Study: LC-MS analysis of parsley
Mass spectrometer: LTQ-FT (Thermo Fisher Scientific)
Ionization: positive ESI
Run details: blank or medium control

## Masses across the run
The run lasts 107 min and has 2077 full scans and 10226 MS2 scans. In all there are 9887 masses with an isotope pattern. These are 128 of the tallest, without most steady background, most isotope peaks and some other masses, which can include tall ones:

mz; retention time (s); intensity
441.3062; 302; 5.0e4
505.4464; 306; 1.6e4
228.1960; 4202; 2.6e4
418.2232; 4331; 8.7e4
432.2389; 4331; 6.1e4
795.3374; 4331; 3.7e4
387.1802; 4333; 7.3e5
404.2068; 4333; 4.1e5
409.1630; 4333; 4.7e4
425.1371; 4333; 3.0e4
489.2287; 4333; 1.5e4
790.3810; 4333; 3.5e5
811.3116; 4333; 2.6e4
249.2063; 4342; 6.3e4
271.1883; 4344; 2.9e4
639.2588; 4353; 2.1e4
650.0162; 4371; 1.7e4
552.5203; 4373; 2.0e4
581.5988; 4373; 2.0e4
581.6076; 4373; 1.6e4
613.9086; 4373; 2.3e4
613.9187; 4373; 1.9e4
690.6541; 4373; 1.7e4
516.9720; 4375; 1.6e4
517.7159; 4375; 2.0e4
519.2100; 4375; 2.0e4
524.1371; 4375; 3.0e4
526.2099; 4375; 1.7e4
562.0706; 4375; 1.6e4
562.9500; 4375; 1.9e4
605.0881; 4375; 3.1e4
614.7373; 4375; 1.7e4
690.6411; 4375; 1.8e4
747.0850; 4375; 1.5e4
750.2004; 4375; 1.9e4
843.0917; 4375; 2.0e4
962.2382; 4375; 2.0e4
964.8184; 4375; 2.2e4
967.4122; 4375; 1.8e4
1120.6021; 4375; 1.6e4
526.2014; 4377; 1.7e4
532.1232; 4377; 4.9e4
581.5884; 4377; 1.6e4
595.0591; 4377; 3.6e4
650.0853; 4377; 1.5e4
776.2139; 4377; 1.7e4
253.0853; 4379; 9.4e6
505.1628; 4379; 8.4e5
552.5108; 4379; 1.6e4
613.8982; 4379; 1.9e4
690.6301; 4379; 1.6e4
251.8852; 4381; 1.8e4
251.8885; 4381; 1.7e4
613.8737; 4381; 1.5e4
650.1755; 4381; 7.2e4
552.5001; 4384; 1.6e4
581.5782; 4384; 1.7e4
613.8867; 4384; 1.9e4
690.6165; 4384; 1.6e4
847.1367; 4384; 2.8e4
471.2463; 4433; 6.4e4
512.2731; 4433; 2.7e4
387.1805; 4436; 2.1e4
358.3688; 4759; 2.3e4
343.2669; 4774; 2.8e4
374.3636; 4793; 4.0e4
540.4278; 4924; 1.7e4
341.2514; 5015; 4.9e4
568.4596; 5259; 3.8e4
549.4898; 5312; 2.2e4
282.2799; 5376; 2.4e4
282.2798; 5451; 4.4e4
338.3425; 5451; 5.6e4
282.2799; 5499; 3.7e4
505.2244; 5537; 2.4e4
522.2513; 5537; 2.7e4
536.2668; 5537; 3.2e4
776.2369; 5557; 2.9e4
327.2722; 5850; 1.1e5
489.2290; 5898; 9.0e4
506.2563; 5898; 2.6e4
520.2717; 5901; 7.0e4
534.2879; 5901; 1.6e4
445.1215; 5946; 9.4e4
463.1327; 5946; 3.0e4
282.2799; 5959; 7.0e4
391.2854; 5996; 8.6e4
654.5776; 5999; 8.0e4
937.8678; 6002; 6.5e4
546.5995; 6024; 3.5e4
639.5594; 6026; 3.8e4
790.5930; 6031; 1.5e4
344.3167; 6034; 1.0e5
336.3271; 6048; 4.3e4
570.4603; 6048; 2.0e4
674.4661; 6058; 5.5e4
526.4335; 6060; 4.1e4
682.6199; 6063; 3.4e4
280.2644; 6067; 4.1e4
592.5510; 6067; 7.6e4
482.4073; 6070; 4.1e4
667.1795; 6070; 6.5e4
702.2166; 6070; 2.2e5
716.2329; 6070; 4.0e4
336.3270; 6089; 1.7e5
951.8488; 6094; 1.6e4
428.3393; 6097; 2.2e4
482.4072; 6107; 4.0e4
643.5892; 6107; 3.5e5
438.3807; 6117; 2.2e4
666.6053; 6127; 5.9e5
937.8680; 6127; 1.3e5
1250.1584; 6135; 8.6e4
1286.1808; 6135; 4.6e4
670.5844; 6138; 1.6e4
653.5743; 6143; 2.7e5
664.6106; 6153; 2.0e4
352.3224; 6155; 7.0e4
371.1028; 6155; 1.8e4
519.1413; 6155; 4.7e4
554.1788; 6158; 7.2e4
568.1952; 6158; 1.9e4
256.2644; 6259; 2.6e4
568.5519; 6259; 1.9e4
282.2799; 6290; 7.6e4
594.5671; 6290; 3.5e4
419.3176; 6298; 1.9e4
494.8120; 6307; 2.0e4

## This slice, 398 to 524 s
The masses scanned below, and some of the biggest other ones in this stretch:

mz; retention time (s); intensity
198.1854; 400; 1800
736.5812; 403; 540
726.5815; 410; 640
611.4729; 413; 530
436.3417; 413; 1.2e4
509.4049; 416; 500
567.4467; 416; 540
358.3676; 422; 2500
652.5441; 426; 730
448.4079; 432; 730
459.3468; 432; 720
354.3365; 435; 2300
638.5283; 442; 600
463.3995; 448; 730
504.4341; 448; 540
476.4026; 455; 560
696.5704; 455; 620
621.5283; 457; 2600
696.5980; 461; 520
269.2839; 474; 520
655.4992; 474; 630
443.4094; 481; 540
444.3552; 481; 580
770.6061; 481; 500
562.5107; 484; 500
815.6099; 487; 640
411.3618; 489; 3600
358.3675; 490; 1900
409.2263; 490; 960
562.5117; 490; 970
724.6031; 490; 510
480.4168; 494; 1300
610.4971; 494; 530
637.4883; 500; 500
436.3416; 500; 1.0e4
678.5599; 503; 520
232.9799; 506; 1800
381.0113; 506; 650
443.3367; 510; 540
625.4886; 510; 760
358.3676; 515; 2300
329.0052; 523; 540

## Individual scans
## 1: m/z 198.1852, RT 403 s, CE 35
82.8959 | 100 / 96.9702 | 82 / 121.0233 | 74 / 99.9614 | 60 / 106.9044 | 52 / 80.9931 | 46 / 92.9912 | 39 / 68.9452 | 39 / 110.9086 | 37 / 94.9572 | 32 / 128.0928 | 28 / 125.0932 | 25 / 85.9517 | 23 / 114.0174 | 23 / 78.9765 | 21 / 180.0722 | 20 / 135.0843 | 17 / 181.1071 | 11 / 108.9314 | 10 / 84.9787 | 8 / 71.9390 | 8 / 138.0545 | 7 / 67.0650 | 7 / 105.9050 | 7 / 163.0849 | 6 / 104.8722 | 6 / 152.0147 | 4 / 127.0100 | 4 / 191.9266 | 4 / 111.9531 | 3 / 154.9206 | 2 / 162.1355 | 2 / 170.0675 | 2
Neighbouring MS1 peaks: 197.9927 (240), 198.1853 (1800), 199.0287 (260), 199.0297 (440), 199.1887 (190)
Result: Ion formula probably C12H24NO+. Much of the strong signal is not assigned to this ion.

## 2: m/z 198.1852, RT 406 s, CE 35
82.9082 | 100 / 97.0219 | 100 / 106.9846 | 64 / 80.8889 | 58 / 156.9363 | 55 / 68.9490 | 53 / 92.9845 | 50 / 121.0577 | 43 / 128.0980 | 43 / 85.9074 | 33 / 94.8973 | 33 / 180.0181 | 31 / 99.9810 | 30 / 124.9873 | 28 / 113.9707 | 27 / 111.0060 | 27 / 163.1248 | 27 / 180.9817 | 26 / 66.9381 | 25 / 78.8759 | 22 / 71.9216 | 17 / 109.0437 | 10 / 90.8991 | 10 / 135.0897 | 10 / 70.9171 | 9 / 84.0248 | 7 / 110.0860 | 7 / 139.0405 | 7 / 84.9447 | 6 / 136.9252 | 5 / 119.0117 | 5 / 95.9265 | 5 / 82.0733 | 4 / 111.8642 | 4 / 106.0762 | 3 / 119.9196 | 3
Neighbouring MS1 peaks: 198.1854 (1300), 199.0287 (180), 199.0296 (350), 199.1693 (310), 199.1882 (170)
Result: Ion formula probably C12H24NO+. Much of the strong signal is not assigned to this ion.

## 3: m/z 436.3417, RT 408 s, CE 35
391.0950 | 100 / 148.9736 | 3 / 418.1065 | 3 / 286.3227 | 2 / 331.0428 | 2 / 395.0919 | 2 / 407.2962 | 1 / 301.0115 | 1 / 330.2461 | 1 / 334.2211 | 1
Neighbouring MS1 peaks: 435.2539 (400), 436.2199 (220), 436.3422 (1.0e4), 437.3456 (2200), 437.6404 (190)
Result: Ion formula probably C26H46NO4+. Much of the strong signal is not assigned to this ion.

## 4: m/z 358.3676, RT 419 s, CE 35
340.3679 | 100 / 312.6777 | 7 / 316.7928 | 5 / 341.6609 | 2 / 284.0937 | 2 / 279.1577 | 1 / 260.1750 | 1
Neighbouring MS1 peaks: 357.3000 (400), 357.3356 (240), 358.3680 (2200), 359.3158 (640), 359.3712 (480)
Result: Ion formula probably C22H48NO2+. Much of the strong signal is not assigned to this ion.

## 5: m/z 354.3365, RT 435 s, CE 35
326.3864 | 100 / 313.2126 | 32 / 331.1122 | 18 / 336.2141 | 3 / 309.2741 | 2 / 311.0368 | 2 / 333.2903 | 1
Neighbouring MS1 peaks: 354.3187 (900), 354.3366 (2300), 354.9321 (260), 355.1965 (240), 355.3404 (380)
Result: Ion formula probably C22H44NO2+. Much of the strong signal is not assigned to this ion.

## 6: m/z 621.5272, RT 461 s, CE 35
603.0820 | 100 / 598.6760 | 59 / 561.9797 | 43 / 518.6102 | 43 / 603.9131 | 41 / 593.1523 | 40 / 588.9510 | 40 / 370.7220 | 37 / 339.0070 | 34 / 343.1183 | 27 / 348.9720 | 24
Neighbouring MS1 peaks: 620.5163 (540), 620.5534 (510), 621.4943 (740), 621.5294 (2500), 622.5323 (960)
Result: Likely inorganic or metal-containing ion.

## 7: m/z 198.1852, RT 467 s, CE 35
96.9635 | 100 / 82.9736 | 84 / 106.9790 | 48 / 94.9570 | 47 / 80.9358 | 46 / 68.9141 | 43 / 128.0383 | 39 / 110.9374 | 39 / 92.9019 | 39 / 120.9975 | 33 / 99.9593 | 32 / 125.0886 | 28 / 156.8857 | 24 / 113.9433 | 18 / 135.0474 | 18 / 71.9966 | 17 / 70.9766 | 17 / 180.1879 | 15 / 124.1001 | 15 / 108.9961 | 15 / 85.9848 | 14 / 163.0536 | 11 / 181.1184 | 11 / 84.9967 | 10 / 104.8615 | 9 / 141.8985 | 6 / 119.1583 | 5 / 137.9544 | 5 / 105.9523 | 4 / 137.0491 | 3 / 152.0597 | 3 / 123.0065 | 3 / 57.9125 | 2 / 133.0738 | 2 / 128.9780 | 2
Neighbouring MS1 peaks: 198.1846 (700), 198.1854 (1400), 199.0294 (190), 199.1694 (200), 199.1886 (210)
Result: Ion formula probably C12H24NO+. Much of the strong signal is not assigned to this ion.

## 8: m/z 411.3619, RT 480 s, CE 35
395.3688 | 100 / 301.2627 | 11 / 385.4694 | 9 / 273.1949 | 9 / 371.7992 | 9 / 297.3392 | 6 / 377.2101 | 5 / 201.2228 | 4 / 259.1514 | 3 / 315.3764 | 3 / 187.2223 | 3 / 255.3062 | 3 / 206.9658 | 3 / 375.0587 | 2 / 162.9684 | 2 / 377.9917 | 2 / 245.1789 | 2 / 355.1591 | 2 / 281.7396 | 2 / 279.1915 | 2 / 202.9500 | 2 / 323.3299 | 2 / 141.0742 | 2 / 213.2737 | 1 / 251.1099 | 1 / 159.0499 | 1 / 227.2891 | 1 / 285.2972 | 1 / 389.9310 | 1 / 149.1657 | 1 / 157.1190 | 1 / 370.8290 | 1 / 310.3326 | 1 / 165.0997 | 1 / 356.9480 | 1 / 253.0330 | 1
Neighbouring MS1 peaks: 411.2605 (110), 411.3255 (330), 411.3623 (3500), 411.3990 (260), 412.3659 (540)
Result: Tentative formulas, best first: C29H47O+, score 0.15.

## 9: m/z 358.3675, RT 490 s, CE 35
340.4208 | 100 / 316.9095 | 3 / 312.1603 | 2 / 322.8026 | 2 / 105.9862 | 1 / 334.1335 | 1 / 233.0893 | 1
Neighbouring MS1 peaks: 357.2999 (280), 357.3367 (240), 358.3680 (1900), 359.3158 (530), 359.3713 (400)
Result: Ion formula probably C22H48NO2+. Much of the strong signal is not assigned to this ion.

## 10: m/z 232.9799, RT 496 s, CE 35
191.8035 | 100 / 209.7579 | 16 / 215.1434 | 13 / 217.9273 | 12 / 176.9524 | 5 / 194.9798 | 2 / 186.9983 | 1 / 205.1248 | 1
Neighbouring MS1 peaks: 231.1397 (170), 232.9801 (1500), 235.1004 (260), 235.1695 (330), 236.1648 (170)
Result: Likely inorganic or metal-containing ion.

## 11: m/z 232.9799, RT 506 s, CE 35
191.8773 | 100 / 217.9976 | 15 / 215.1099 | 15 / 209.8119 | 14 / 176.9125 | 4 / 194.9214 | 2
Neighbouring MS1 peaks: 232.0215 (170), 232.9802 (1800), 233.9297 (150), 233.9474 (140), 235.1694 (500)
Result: Likely inorganic or metal-containing ion. This scan alone may not settle the call.

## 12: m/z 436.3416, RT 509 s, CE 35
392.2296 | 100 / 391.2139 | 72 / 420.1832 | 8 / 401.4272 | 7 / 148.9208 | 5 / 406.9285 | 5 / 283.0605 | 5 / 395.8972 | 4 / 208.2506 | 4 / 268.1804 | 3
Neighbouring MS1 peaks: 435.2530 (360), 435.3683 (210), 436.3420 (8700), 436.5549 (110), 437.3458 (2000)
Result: Ion formula probably C26H46NO4+. Much of the strong signal is not assigned to this ion.

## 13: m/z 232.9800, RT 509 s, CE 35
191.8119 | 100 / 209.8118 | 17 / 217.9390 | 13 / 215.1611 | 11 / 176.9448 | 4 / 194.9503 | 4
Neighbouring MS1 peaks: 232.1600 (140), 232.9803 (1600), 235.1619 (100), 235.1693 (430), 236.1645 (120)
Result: Likely inorganic or metal-containing ion. This scan alone may not settle the call.

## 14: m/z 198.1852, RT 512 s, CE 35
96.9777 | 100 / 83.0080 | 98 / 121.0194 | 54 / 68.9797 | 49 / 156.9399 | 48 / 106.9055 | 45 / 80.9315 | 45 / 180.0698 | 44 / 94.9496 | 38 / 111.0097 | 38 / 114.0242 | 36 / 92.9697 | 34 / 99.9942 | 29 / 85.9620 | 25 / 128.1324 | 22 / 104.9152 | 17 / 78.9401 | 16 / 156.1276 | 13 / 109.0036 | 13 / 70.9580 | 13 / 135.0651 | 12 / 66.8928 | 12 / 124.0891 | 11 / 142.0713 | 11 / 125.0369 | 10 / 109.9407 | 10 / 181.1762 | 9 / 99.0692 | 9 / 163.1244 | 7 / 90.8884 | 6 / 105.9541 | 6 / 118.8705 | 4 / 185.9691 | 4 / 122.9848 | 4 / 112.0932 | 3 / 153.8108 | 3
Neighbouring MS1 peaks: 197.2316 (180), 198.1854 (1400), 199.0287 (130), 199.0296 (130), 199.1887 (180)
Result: Ion formula probably C12H24NO+. Much of the strong signal is not assigned to this ion.

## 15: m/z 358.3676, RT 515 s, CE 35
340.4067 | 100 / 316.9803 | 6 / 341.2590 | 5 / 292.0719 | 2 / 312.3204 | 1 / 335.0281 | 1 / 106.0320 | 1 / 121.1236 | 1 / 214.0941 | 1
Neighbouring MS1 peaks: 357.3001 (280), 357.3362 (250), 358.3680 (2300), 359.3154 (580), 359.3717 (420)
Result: Ion formula probably C22H48NO2+. Much of the strong signal is not assigned to this ion.

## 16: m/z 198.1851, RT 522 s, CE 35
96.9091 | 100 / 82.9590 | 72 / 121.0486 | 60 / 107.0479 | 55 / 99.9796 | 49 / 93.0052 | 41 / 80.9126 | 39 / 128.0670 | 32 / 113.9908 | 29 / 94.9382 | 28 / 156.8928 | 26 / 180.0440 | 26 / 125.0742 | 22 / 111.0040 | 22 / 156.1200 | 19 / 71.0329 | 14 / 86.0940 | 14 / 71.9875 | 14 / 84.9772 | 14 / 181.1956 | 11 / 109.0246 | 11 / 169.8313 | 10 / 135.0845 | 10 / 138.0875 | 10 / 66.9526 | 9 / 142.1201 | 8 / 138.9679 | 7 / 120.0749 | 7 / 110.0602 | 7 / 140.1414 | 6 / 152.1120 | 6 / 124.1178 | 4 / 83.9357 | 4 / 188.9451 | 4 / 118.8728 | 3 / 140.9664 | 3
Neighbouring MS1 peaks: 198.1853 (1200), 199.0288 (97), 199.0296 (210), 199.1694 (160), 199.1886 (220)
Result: Ion formula probably C12H24NO+. Much of the strong signal is not assigned to this ion.

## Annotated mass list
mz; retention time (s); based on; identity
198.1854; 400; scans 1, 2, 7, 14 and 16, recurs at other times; tentatively C12H24NO+ (the spectrum may be mixed) (perhaps background, or a peak's tail)
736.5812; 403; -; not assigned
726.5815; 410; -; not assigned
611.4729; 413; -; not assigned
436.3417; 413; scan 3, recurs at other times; tentatively C26H46NO4+ (the spectrum may be mixed) (perhaps background, or a peak's tail)
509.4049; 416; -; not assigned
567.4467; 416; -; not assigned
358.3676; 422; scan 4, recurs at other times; tentatively C22H48NO2+ (the spectrum may be mixed) (perhaps background, or a peak's tail)
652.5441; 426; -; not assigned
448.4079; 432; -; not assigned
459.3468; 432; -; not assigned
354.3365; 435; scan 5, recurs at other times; tentatively C22H44NO2+ (the spectrum may be mixed) (perhaps background, or a peak's tail)
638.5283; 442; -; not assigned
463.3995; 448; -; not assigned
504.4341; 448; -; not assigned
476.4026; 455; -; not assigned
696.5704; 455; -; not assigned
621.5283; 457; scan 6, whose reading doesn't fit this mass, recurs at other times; not assigned (perhaps background, or a peak's tail)
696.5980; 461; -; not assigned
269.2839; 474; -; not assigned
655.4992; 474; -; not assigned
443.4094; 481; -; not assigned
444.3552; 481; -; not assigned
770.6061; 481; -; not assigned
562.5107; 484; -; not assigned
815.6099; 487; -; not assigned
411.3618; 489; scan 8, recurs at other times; not assigned (perhaps background, or a peak's tail)
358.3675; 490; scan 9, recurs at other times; tentatively C22H48NO2+ (the spectrum may be mixed) (perhaps background, or a peak's tail)
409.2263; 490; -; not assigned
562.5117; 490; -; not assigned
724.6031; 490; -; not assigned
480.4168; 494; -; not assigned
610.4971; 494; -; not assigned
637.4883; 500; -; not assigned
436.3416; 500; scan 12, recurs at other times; tentatively C26H46NO4+ (the spectrum may be mixed) (perhaps background, or a peak's tail)
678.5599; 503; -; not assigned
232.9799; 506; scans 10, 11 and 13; probably an inorganic or metal-containing ion
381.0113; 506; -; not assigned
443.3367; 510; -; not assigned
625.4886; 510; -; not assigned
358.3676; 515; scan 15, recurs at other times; tentatively C22H48NO2+ (the spectrum may be mixed) (perhaps background, or a peak's tail)
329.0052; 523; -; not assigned